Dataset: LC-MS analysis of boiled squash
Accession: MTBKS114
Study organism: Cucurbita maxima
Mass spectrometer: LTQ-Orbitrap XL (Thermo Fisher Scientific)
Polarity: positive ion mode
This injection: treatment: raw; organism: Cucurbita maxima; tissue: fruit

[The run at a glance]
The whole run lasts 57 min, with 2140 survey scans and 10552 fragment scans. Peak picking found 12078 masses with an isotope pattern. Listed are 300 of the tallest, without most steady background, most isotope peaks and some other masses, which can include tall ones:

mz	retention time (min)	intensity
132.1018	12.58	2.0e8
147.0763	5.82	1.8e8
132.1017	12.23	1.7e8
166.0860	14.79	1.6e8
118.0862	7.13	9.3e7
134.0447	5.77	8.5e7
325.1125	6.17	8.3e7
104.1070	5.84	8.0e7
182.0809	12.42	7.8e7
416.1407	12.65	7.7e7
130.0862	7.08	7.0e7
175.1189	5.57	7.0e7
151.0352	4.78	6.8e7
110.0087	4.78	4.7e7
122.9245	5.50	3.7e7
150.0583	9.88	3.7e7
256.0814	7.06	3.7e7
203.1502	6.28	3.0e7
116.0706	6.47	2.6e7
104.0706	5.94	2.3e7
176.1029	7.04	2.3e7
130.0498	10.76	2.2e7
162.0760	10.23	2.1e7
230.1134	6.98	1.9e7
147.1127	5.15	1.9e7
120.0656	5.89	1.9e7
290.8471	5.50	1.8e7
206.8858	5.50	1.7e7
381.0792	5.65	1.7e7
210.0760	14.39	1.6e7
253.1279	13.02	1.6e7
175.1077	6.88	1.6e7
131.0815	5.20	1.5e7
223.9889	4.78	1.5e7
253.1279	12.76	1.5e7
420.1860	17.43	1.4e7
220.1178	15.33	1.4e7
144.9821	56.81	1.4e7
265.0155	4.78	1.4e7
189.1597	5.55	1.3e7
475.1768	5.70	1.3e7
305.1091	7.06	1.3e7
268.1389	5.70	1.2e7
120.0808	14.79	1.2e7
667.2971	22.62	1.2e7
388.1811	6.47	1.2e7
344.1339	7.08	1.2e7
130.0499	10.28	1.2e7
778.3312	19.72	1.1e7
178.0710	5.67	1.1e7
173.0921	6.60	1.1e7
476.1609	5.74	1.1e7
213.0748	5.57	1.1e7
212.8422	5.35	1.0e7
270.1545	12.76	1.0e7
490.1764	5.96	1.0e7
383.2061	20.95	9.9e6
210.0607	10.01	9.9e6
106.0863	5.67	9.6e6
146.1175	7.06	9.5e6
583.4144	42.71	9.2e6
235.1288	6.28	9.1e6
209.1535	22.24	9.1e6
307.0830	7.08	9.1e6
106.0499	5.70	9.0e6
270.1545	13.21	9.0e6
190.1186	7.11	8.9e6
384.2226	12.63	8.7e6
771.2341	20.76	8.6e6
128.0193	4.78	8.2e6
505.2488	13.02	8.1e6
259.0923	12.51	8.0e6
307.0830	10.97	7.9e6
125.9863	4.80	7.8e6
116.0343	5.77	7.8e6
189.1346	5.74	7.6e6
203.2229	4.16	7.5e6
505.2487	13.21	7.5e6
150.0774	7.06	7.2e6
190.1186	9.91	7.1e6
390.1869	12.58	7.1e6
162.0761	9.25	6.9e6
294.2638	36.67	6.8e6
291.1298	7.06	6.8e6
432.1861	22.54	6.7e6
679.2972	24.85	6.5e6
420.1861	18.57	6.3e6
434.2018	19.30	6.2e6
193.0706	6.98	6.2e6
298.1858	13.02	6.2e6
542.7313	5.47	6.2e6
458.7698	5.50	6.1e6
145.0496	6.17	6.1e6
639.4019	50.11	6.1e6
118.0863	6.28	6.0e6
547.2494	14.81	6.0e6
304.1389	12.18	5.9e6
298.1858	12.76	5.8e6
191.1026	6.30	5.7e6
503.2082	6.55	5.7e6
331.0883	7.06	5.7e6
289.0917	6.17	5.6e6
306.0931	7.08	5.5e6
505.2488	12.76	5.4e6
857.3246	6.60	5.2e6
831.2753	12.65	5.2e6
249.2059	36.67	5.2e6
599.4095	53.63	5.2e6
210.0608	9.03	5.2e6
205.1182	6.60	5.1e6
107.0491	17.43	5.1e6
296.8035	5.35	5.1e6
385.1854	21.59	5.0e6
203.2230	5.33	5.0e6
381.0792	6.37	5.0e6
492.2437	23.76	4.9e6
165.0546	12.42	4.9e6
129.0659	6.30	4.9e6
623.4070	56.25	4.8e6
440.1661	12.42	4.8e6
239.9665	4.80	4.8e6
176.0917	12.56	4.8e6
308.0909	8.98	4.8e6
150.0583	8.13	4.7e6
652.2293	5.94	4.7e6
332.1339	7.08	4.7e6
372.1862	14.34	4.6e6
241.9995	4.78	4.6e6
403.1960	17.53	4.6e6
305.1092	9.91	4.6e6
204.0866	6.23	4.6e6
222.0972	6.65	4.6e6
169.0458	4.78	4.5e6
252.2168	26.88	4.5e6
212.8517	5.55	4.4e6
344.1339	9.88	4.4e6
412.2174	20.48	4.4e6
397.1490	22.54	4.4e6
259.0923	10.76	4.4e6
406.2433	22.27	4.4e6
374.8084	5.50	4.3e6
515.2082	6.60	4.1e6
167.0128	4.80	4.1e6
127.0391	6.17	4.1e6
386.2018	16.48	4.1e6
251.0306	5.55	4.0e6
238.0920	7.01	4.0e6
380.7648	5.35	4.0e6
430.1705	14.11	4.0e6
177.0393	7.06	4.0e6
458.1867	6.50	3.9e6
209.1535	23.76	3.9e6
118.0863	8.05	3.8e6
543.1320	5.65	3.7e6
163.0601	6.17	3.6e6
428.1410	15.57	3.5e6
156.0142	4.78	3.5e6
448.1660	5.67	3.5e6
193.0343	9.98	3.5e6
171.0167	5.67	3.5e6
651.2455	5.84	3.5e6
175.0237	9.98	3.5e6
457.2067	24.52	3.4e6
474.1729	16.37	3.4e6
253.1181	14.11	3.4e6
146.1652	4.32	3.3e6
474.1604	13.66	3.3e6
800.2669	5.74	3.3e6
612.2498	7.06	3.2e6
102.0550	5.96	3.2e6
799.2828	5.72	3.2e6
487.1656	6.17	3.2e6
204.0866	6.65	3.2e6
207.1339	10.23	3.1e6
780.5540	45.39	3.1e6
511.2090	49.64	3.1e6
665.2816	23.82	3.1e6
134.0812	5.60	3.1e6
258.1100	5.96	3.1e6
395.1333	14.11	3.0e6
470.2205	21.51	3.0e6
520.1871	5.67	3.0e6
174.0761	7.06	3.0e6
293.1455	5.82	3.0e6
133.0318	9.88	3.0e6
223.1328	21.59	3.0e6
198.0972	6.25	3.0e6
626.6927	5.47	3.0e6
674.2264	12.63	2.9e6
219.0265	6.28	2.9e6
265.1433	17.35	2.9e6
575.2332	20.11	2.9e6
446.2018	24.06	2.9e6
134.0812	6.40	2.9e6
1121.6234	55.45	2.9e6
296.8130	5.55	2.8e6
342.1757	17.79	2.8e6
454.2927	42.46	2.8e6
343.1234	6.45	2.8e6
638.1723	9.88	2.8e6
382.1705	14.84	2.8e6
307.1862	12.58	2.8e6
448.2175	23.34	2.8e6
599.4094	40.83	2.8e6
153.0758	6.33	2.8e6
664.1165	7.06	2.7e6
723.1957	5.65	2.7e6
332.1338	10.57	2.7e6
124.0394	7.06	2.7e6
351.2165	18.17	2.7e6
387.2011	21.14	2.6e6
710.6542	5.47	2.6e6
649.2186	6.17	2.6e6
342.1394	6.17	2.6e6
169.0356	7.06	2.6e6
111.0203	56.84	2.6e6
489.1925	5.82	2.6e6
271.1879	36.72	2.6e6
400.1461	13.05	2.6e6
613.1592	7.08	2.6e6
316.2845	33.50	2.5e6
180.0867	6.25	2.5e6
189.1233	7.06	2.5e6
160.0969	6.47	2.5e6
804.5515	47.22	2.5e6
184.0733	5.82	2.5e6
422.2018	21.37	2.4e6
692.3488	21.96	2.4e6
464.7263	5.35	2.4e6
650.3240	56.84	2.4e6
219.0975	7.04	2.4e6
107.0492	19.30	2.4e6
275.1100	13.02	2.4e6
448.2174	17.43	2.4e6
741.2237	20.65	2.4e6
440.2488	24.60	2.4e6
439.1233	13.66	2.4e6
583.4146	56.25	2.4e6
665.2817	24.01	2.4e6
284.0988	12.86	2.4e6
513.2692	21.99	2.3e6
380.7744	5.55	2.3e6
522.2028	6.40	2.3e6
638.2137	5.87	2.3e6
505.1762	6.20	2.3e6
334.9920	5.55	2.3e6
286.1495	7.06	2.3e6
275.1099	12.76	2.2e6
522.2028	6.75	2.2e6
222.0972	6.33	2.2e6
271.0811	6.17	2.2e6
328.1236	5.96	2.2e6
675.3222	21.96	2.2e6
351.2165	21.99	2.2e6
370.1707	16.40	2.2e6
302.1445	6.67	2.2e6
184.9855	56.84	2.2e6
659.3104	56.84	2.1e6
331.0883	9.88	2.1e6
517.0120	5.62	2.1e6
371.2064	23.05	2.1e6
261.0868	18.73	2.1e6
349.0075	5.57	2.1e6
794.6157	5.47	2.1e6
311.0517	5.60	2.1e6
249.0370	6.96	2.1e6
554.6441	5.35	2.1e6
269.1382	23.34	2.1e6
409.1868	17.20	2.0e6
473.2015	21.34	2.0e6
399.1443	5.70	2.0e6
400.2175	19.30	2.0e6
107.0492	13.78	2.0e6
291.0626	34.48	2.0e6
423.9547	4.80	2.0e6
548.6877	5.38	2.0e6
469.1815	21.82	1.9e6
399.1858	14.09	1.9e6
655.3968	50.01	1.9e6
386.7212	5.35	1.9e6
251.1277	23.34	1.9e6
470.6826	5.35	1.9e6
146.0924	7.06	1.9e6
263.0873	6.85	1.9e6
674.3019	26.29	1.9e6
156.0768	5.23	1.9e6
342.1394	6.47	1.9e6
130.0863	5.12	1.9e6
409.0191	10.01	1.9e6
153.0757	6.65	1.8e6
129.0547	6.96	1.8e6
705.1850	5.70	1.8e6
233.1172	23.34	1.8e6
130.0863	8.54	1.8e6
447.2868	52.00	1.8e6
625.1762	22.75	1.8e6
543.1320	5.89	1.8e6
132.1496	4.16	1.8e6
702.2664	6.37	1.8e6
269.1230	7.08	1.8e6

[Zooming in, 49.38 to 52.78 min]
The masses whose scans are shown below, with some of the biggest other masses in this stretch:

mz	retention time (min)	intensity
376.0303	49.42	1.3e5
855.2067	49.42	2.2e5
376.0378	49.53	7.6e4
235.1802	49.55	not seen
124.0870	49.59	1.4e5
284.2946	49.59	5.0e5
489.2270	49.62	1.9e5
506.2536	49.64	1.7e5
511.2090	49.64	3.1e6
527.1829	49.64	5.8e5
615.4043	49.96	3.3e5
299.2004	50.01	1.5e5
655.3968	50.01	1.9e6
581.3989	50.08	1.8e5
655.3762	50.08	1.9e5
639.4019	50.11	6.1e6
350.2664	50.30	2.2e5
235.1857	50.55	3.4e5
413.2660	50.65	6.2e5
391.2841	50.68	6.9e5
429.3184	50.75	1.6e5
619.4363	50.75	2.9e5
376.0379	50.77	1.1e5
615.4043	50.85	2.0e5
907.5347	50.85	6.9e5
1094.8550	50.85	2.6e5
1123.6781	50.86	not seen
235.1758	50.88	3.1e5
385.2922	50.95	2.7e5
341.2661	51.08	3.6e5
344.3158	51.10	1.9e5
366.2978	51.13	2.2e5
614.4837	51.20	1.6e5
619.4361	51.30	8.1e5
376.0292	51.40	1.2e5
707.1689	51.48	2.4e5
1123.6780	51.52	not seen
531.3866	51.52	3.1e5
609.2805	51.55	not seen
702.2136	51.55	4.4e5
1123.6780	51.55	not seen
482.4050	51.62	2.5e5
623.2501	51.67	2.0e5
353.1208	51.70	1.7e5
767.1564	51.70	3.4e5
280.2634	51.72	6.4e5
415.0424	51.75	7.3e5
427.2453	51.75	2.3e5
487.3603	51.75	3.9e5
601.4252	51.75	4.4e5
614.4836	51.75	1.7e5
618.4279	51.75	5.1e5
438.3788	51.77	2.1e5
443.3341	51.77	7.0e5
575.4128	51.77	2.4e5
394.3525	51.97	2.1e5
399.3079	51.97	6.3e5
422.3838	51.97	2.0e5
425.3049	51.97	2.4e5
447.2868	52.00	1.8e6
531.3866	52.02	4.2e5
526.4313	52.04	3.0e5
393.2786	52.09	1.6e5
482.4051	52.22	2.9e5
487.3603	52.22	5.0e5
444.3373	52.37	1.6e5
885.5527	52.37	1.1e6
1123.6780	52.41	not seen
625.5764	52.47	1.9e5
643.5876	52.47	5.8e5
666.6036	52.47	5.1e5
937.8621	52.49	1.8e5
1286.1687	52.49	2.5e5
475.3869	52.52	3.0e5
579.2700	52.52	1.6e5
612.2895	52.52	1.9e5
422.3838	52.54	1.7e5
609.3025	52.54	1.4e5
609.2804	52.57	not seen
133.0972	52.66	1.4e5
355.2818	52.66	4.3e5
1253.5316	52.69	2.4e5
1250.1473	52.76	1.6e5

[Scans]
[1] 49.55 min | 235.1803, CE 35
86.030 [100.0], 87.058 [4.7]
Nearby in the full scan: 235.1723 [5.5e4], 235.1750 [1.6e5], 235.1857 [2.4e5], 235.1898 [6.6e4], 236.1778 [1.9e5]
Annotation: Best ion formula, uncertain: C14H23N2O+. Some main peaks are unassigned, so the spectrum may be mixed.

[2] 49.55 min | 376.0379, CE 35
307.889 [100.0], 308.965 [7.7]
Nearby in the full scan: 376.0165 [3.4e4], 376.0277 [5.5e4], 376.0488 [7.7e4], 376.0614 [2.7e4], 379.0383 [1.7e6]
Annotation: Composition C15H17Cl3N3O2+; not identified further. This scan alone may not settle the call. Some main peaks are unassigned, so the spectrum may be mixed.

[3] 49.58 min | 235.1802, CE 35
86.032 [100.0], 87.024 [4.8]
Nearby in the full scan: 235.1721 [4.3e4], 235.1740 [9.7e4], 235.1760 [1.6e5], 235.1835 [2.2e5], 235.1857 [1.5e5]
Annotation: Best ion formula, uncertain: C14H23N2O+. Some main peaks are unassigned, so the spectrum may be mixed.

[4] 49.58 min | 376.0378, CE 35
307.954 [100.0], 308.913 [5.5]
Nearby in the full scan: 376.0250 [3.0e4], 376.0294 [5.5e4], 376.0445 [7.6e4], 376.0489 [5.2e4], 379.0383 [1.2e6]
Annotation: Best ion formula, uncertain: C15H17Cl3N3O2+. This scan alone may not settle the call. Some main peaks are unassigned, so the spectrum may be mixed.

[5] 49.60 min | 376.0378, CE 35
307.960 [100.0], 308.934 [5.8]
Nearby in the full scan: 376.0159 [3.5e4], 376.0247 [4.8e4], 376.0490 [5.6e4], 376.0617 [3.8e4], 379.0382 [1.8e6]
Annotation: Best ion formula, uncertain: C15H17Cl3N3O2+. This scan alone may not settle the call. Some main peaks are unassigned, so the spectrum may be mixed.

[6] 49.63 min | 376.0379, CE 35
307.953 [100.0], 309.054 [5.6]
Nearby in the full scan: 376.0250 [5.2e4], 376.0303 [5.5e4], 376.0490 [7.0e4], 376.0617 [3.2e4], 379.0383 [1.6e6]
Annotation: Best ion formula, uncertain: C15H17Cl3N3O2+. Some main peaks are unassigned, so the spectrum may be mixed.

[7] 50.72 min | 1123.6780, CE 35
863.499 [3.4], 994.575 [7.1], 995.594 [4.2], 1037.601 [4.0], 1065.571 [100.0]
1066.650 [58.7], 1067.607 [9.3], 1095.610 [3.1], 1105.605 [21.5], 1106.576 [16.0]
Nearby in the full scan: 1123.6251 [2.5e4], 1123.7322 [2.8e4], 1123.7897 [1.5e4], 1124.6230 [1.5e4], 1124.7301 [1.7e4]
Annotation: Best ion formula, uncertain: C60H92N8NaO11+. This scan alone may not settle the call. Some main peaks are unassigned, so the spectrum may be mixed.

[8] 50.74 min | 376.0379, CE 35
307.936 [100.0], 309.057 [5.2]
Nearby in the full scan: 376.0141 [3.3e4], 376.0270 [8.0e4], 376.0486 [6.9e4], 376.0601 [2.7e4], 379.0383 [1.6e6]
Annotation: Composition C15H17Cl3N3O2+; not identified further. This scan alone may not settle the call. Some main peaks are unassigned, so the spectrum may be mixed.

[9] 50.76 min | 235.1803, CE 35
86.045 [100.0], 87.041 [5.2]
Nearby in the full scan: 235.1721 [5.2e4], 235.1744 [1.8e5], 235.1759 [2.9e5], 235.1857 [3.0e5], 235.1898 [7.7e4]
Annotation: Best ion formula, uncertain: C14H23N2O+. Some main peaks are unassigned, so the spectrum may be mixed.

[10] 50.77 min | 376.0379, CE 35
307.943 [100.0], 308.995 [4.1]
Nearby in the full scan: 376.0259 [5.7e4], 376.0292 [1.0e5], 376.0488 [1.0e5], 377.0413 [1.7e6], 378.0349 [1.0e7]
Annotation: Composition C15H17Cl3N3O2+; not identified further. This scan alone may not settle the call. Some main peaks are unassigned, so the spectrum may be mixed.

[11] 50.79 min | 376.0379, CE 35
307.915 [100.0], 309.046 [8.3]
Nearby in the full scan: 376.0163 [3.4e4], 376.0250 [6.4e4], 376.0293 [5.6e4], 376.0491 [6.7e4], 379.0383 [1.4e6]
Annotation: Composition C15H17Cl3N3O2+; not identified further. This scan alone may not settle the call. Some main peaks are unassigned, so the spectrum may be mixed.

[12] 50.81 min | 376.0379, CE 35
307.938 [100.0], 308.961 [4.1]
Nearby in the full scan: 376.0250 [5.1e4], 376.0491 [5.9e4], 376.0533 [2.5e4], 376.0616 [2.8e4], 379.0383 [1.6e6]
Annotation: Composition C15H17Cl3N3O2+; not identified further. This scan alone may not settle the call. Some main peaks are unassigned, so the spectrum may be mixed.

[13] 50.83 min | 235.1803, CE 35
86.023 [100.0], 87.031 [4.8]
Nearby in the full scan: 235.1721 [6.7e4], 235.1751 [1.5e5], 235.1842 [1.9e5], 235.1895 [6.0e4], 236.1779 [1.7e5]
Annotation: Best ion formula, uncertain: C14H23N2O+. Some main peaks are unassigned, so the spectrum may be mixed.

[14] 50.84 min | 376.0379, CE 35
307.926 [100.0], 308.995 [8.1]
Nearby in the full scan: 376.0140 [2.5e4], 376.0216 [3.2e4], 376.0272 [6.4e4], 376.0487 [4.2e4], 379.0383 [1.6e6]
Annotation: Composition C15H17Cl3N3O2+; not identified further. This scan alone may not settle the call. Some main peaks are unassigned, so the spectrum may be mixed.

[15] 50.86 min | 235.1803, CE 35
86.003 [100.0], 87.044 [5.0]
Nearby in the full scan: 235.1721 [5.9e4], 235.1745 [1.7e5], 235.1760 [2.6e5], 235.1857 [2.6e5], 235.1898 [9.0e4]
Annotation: Best ion formula, uncertain: C14H23N2O+. (p = 0.67)

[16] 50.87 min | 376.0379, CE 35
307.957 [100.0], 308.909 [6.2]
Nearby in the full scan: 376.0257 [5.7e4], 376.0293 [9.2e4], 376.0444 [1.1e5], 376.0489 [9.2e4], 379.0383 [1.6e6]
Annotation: Composition C15H17Cl3N3O2+; not identified further. This scan alone may not settle the call. Some main peaks are unassigned, so the spectrum may be mixed.

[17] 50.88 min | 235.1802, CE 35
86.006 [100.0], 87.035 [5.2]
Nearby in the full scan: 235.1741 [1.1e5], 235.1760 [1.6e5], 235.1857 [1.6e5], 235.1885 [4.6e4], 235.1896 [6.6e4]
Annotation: Best ion formula, uncertain: C14H23N2O+. Some main peaks are unassigned, so the spectrum may be mixed.

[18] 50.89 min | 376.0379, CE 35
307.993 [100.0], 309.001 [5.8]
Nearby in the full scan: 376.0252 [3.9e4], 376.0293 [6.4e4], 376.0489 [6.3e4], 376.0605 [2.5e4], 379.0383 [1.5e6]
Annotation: Composition C15H17Cl3N3O2+; not identified further. This scan alone may not settle the call. Some main peaks are unassigned, so the spectrum may be mixed.

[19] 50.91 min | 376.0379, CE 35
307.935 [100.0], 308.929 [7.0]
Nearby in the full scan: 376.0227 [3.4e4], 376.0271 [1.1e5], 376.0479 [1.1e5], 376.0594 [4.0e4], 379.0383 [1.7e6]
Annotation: Composition C15H17Cl3N3O2+; not identified further. This scan alone may not settle the call. Some main peaks are unassigned, so the spectrum may be mixed.

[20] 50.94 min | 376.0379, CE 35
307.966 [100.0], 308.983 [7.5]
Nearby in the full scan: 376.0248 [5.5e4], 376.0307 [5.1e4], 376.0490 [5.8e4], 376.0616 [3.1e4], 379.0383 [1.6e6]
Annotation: [M+H]+ of C15H16Cl3N3O2; best candidate, uncertain: Prochloraz, CCCN(CCOc1c(Cl)cc(Cl)cc1Cl)C(=O)n1ccnc1. This scan alone may not settle the call. (p = 0.69).
Structure candidates for C15H16Cl3N3O2 [M+H]+, most likely first:
- Prochloraz, CCCN(CCOc1c(Cl)cc(Cl)cc1Cl)C(=O)n1ccnc1 (69%)
- not listed (31%)

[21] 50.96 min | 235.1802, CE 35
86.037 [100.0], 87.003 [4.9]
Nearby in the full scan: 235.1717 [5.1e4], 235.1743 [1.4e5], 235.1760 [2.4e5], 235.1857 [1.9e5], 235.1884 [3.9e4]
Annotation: Best ion formula, uncertain: C14H23N2O+. Some main peaks are unassigned, so the spectrum may be mixed.

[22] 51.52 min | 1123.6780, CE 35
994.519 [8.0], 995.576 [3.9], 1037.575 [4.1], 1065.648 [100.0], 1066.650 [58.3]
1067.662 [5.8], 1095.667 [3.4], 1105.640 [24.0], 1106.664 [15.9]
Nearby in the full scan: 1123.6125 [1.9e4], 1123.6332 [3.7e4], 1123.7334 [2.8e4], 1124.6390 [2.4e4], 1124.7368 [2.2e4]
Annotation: Best ion formula, uncertain: C60H92N8NaO11+.

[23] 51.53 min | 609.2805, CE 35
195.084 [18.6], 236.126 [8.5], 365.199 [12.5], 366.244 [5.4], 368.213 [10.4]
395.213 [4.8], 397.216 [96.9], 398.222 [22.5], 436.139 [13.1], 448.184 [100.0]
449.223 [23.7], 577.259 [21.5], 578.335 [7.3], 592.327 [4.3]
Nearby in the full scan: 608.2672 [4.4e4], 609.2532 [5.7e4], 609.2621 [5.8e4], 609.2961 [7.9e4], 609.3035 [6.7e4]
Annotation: [M+H]+ of C33H40N2O9; best candidate, uncertain: Reserpine, COC(=O)C1C2CC3c4[nH]c5cc(OC)ccc5c4CCN3CC2CC(OC(=O)c2cc(OC)c(OC)c(OC)c2)C1OC. (p = 0.56).
Peaks:
- 577.259: C32H37N2O8+ loss of CH4O
- 449.223: C30H29N2O2+
- 436.139: C24H22NO7+ loss of C9H19NO2
- 395.213: C27H27N2O+
- 366.244: C24H32NO2+
Structure candidates for C33H40N2O9 [M+H]+, most likely first:
- Reserpine, COC(=O)C1C2CC3c4[nH]c5cc(OC)ccc5c4CCN3CC2CC(OC(=O)c2cc(OC)c(OC)c(OC)c2)C1OC (56%)
- Methoserpidine, COC(=O)C1C2CC3c4[nH]c5ccc(OC)cc5c4CCN3CC2CC(OC(=O)c2cc(OC)c(OC)c(OC)c2)C1OC (22%)
- not listed (22%)

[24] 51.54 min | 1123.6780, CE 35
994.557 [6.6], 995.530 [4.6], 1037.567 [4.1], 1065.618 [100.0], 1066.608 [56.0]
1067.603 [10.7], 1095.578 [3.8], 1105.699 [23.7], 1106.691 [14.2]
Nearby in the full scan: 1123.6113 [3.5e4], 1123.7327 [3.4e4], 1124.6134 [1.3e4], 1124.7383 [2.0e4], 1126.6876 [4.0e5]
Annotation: Ion C60H92N8NaO11+, likely [M+Na]+ of C60H92N8O11; structure open. This scan alone may not settle the call. (p = 0.81).
Peaks:
- 1065.618: C58H86N6NaO11+ loss of C2H6N2
- 1037.567: C54H78N8NaO11+ loss of C6H14
- 995.530: C51H72N8NaO11+ loss of C9H20
Structure candidates for C60H92N8O11 [M+Na]+, most likely first:
- Aureobasidin A, CCC(C)C1NC(=O)C2CCCN2C(=O)C(Cc2ccccc2)N(C)C(=O)C(Cc2ccccc2)NC(=O)C(C(C)C)N(C)C(=O)C(C(C)CC)OC(=O)C(C(C)(C)O)N(C)C(=O)C(CC(C)C)NC(=O)C(C(C)C)N(C)C1=O (29%)
- not listed (71%)

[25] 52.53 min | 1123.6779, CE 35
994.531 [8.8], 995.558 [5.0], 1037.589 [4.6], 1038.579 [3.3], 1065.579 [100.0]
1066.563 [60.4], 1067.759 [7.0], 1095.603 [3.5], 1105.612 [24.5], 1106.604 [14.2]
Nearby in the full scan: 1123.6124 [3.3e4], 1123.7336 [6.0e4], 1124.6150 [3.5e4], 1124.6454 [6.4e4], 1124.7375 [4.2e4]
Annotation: Best ion formula, uncertain: C60H92N8NaO11+. This scan alone may not settle the call. Some main peaks are unassigned, so the spectrum may be mixed.

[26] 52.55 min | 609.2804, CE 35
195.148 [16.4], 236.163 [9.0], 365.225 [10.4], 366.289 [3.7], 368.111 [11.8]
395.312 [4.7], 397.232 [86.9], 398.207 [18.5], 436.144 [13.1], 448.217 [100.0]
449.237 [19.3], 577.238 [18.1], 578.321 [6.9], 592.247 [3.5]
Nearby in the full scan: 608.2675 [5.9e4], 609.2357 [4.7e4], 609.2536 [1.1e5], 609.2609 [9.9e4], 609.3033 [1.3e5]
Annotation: [M+H]+ of C33H40N2O9; best candidate, uncertain: Reserpine, COC(=O)C1C2CC3c4[nH]c5cc(OC)ccc5c4CCN3CC2CC(OC(=O)c2cc(OC)c(OC)c(OC)c2)C1OC. This scan alone may not settle the call. (p = 0.56).
Peaks:
- 397.232: C20H33N2O6+
- 368.111: C20H18NO6+
- 236.163: C14H22NO2+
- 195.148: C11H19N2O+
Structure candidates for C33H40N2O9 [M+H]+, most likely first:
- Reserpine, COC(=O)C1C2CC3c4[nH]c5cc(OC)ccc5c4CCN3CC2CC(OC(=O)c2cc(OC)c(OC)c(OC)c2)C1OC (56%)
- Methoserpidine, COC(=O)C1C2CC3c4[nH]c5ccc(OC)cc5c4CCN3CC2CC(OC(=O)c2cc(OC)c(OC)c(OC)c2)C1OC (11%)
- not listed (33%)

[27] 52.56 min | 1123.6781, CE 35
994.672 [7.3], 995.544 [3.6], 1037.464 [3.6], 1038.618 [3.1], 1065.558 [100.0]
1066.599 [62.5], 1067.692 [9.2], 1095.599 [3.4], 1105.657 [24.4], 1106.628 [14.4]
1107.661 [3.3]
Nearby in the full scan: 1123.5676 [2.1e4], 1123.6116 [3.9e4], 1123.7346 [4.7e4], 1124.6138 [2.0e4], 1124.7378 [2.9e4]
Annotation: Best ion formula, uncertain: C60H92N8NaO11+. This scan alone may not settle the call.

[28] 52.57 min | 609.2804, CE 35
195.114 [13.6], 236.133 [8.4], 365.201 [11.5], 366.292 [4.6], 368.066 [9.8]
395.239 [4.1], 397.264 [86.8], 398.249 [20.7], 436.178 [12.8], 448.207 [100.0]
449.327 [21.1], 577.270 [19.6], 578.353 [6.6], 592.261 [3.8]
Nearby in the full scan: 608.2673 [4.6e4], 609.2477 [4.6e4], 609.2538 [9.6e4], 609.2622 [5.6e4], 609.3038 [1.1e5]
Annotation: [M+H]+ of C33H40N2O9; best candidate, uncertain: Reserpine, COC(=O)C1C2CC3c4[nH]c5cc(OC)ccc5c4CCN3CC2CC(OC(=O)c2cc(OC)c(OC)c(OC)c2)C1OC. This scan alone may not settle the call. (p = 0.58).
Peaks:
- 436.178: C25H26NO6+ loss of C8H15NO3
- 398.249: C28H32NO+
- 397.264: C28H33N2+
- 365.201: C26H25N2+
- 195.114: C10H15N2O2+
Structure candidates for C33H40N2O9 [M+H]+, most likely first:
- Reserpine, COC(=O)C1C2CC3c4[nH]c5cc(OC)ccc5c4CCN3CC2CC(OC(=O)c2cc(OC)c(OC)c(OC)c2)C1OC (58%)
- Methoserpidine, COC(=O)C1C2CC3c4[nH]c5ccc(OC)cc5c4CCN3CC2CC(OC(=O)c2cc(OC)c(OC)c(OC)c2)C1OC (13%)
- not listed (29%)

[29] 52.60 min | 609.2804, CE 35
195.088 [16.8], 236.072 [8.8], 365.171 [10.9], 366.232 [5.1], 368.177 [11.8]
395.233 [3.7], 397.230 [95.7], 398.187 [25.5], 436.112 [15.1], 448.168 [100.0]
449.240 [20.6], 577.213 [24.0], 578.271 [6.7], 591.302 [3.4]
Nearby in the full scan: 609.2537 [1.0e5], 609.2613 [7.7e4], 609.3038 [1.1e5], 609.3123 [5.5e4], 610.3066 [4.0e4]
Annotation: [M+H]+ of C33H40N2O9; best candidate, uncertain: Reserpine, COC(=O)C1C2CC3c4[nH]c5cc(OC)ccc5c4CCN3CC2CC(OC(=O)c2cc(OC)c(OC)c(OC)c2)C1OC. This scan alone may not settle the call. (p = 0.57).
Peaks:
- 236.072: C15H10NO2+
- 195.088: C7H15O6+
Structure candidates for C33H40N2O9 [M+H]+, most likely first:
- Reserpine, COC(=O)C1C2CC3c4[nH]c5cc(OC)ccc5c4CCN3CC2CC(OC(=O)c2cc(OC)c(OC)c(OC)c2)C1OC (57%)
- Methoserpidine, COC(=O)C1C2CC3c4[nH]c5ccc(OC)cc5c4CCN3CC2CC(OC(=O)c2cc(OC)c(OC)c(OC)c2)C1OC (13%)
- not listed (30%)

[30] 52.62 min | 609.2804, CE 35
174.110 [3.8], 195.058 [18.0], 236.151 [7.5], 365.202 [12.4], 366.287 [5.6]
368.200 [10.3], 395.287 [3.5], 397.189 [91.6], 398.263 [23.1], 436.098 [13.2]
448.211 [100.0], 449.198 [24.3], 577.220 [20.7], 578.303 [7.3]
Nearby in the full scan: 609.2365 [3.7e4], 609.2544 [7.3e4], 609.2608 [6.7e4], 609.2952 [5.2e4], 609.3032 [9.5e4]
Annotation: [M+H]+ of C33H40N2O9; best candidate, uncertain: Reserpine, COC(=O)C1C2CC3c4[nH]c5cc(OC)ccc5c4CCN3CC2CC(OC(=O)c2cc(OC)c(OC)c(OC)c2)C1OC. This scan alone may not settle the call. (p = 0.52).
Peaks:
- 449.198: C27H29O6+ loss of C6H12N2O3
- 448.211: C27H30NO5+ loss of C6H11NO4
- 368.200: C26H26NO+
- 365.202: C26H25N2+
Structure candidates for C33H40N2O9 [M+H]+, most likely first:
- Reserpine, COC(=O)C1C2CC3c4[nH]c5cc(OC)ccc5c4CCN3CC2CC(OC(=O)c2cc(OC)c(OC)c(OC)c2)C1OC (52%)
- Methoserpidine, COC(=O)C1C2CC3c4[nH]c5ccc(OC)cc5c4CCN3CC2CC(OC(=O)c2cc(OC)c(OC)c(OC)c2)C1OC (11%)
- not listed (37%)

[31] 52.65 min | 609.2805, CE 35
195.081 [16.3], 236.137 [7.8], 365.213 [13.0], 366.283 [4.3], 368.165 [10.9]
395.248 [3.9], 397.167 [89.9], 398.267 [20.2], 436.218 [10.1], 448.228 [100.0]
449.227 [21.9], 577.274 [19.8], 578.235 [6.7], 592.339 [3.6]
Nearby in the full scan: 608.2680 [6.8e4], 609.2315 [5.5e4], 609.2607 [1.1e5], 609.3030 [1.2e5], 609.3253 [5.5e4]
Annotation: [M+H]+ of C33H40N2O9; best candidate, uncertain: Reserpine, COC(=O)C1C2CC3c4[nH]c5cc(OC)ccc5c4CCN3CC2CC(OC(=O)c2cc(OC)c(OC)c(OC)c2)C1OC. This scan alone may not settle the call. (p = 0.52).
Peaks:
- 578.235: C32H36NO9+ loss of CH5N
- 449.227: C23H33N2O7+ loss of C10H8O2
- 448.228: C31H30NO2+
- 398.267: C25H36NO3+
- 368.165: C25H22NO2+
- 366.283: C25H36NO+
- 365.213: C24H29O3+
- 195.081: C14H11O+
Structure candidates for C33H40N2O9 [M+H]+, most likely first:
- Reserpine, COC(=O)C1C2CC3c4[nH]c5cc(OC)ccc5c4CCN3CC2CC(OC(=O)c2cc(OC)c(OC)c(OC)c2)C1OC (52%)
- not listed (48%)

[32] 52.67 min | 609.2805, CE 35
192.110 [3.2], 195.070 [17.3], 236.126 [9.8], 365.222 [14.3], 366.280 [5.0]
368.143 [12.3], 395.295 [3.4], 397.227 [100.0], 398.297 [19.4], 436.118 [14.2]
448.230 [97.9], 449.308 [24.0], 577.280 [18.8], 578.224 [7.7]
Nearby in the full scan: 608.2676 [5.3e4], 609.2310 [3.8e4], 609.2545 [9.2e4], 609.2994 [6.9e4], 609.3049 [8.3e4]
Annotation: [M+H]+ of C33H40N2O9; best candidate, uncertain: Reserpine, COC(=O)C1C2CC3c4[nH]c5cc(OC)ccc5c4CCN3CC2CC(OC(=O)c2cc(OC)c(OC)c(OC)c2)C1OC. This scan alone may not settle the call. (p = 0.51).
Peaks:
- 449.308: C30H41O3+ loss of C3N2O6
- 397.227: C27H29N2O+
- 366.280: C25H36NO+
- 365.222: C23H29N2O2+
- 236.126: C13H18NO3+
Structure candidates for C33H40N2O9 [M+H]+, most likely first:
- Reserpine, COC(=O)C1C2CC3c4[nH]c5cc(OC)ccc5c4CCN3CC2CC(OC(=O)c2cc(OC)c(OC)c(OC)c2)C1OC (51%)
- not listed (49%)

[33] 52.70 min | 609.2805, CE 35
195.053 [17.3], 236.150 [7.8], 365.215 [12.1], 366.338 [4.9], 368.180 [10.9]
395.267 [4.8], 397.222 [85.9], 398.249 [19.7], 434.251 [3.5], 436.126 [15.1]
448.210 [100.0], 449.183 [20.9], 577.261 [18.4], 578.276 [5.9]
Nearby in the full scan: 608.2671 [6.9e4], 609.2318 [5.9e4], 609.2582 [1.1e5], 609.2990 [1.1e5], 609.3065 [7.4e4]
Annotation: [M+H]+ of C33H40N2O9; best candidate, uncertain: Reserpine, COC(=O)C1C2CC3c4[nH]c5cc(OC)ccc5c4CCN3CC2CC(OC(=O)c2cc(OC)c(OC)c(OC)c2)C1OC. This scan alone may not settle the call. (p = 0.52).
Peaks:
- 448.210: C27H30NO5+ loss of C6H11NO4
- 398.249: C28H32NO+
- 395.267: C25H35N2O2+
- 365.215: C17H33O8+
- 236.150: C10H22NO5+
Structure candidates for C33H40N2O9 [M+H]+, most likely first:
- Reserpine, COC(=O)C1C2CC3c4[nH]c5cc(OC)ccc5c4CCN3CC2CC(OC(=O)c2cc(OC)c(OC)c(OC)c2)C1OC (52%)
- Methoserpidine, COC(=O)C1C2CC3c4[nH]c5ccc(OC)cc5c4CCN3CC2CC(OC(=O)c2cc(OC)c(OC)c(OC)c2)C1OC (12%)
- not listed (36%)

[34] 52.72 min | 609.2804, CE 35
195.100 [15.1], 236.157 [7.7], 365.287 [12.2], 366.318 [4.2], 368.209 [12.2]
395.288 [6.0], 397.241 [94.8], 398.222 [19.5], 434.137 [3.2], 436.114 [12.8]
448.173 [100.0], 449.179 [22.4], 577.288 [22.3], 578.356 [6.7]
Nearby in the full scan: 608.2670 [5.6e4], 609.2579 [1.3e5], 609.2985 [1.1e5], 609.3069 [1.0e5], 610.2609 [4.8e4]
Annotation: [M+H]+ of C33H40N2O9; a weak lead is Reserpine, COC(=O)C1C2CC3c4[nH]c5cc(OC)ccc5c4CCN3CC2CC(OC(=O)c2cc(OC)c(OC)c(OC)c2)C1OC or something close to it. This scan alone may not settle the call. (p = 0.70).
Peaks:
- 365.287: C26H37O+
Structure candidates for C33H40N2O9 [M+H]+, most likely first:
- Reserpine, COC(=O)C1C2CC3c4[nH]c5cc(OC)ccc5c4CCN3CC2CC(OC(=O)c2cc(OC)c(OC)c(OC)c2)C1OC (40%)
- Methoserpidine, COC(=O)C1C2CC3c4[nH]c5ccc(OC)cc5c4CCN3CC2CC(OC(=O)c2cc(OC)c(OC)c(OC)c2)C1OC (13%)
- not listed (47%)

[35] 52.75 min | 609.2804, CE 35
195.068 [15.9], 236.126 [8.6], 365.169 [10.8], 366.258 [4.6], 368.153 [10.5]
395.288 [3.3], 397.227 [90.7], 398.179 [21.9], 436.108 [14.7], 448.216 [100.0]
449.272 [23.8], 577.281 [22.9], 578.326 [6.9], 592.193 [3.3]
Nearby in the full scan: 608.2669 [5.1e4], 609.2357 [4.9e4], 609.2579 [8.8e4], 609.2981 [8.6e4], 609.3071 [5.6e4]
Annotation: [M+H]+ of C33H40N2O9; a weak lead is Reserpine, COC(=O)C1C2CC3c4[nH]c5cc(OC)ccc5c4CCN3CC2CC(OC(=O)c2cc(OC)c(OC)c(OC)c2)C1OC or something close to it. (p = 0.52).
Peaks:
- 398.179: C19H28NO8+
- 397.227: C27H29N2O+
- 365.169: C18H25N2O6+
Structure candidates for C33H40N2O9 [M+H]+, most likely first:
- Reserpine, COC(=O)C1C2CC3c4[nH]c5cc(OC)ccc5c4CCN3CC2CC(OC(=O)c2cc(OC)c(OC)c(OC)c2)C1OC (32%)
- not listed (68%)

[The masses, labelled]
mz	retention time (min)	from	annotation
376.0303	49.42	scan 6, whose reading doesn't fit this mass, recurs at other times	unassigned (perhaps background, or a peak's tail)
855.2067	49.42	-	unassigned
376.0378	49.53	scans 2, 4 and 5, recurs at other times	probably C15H17Cl3N3O2+ (the spectrum may be mixed) (perhaps background, or a peak's tail)
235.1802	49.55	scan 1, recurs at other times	tentatively C14H23N2O+ (the spectrum may be mixed) (not in the survey scan, so doubtful) (perhaps background, or a peak's tail)
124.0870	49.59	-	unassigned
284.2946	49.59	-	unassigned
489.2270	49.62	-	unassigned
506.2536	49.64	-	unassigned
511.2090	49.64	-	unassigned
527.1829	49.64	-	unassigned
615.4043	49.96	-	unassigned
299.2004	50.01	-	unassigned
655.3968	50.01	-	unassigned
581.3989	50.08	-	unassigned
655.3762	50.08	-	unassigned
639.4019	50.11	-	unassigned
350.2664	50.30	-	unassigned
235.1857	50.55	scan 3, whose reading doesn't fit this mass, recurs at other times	unassigned (perhaps background, or a peak's tail)
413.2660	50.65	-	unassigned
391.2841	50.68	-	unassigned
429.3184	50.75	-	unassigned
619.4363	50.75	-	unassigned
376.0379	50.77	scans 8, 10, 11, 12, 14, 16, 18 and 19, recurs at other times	probably C15H17Cl3N3O2+ (the spectrum may be mixed) (perhaps background, or a peak's tail)
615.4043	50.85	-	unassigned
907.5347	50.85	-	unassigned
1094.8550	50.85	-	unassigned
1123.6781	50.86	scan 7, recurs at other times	tentatively C60H92N8NaO11+ (the spectrum may be mixed) (not in the survey scan, so doubtful) (perhaps background, or a peak's tail)
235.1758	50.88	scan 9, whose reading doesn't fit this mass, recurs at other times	unassigned (perhaps background, or a peak's tail)
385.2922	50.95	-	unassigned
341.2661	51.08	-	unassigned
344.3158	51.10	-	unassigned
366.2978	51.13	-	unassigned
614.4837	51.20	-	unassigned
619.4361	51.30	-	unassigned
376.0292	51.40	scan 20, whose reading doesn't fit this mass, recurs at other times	unassigned (perhaps background, or a peak's tail)
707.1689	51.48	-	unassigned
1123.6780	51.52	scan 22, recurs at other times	tentatively C60H92N8NaO11+ (not in the survey scan, so doubtful) (perhaps background, or a peak's tail)
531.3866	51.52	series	probably a PEG-type polymer or detergent, in a series with steps of C2H4O
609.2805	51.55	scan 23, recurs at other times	tentatively Reserpine, C33H40N2O9 [M+H]+, often an added standard (not in the survey scan, so doubtful) (perhaps background, or a peak's tail)
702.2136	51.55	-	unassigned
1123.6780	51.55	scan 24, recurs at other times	probably C60H92N8O11 [M+Na]+ (not in the survey scan, so doubtful) (perhaps background, or a peak's tail)
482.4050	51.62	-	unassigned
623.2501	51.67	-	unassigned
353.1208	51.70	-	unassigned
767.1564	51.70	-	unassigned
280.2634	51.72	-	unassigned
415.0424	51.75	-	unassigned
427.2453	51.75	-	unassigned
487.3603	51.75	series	probably a PEG-type polymer or detergent, in a series with steps of C2H4O
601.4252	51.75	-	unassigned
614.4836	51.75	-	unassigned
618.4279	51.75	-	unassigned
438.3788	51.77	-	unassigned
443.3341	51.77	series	probably a PEG-type polymer or detergent, in a series with steps of C2H4O
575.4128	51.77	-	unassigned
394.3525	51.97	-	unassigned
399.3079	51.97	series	probably a PEG-type polymer or detergent, in a series with steps of C2H4O
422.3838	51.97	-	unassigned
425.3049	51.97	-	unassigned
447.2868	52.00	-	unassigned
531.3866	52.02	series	probably a PEG-type polymer or detergent, in a series with steps of C2H4O
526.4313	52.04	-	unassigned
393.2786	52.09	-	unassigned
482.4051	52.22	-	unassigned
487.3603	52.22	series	probably a PEG-type polymer or detergent, in a series with steps of C2H4O
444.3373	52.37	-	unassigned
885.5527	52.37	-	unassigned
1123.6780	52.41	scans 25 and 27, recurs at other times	tentatively C60H92N8NaO11+ (the spectrum may be mixed) (not in the survey scan, so doubtful) (perhaps background, or a peak's tail)
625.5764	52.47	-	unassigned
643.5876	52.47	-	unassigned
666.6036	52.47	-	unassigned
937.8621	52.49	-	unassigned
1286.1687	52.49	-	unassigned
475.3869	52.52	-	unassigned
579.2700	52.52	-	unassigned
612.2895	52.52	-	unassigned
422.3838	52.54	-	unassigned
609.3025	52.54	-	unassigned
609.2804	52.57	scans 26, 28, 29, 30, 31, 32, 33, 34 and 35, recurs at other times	tentatively Reserpine, C33H40N2O9 [M+H]+, often an added standard (not in the survey scan, so doubtful) (perhaps background, or a peak's tail)
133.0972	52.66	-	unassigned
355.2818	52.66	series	probably a PEG-type polymer or detergent, in a series with steps of C2H4O
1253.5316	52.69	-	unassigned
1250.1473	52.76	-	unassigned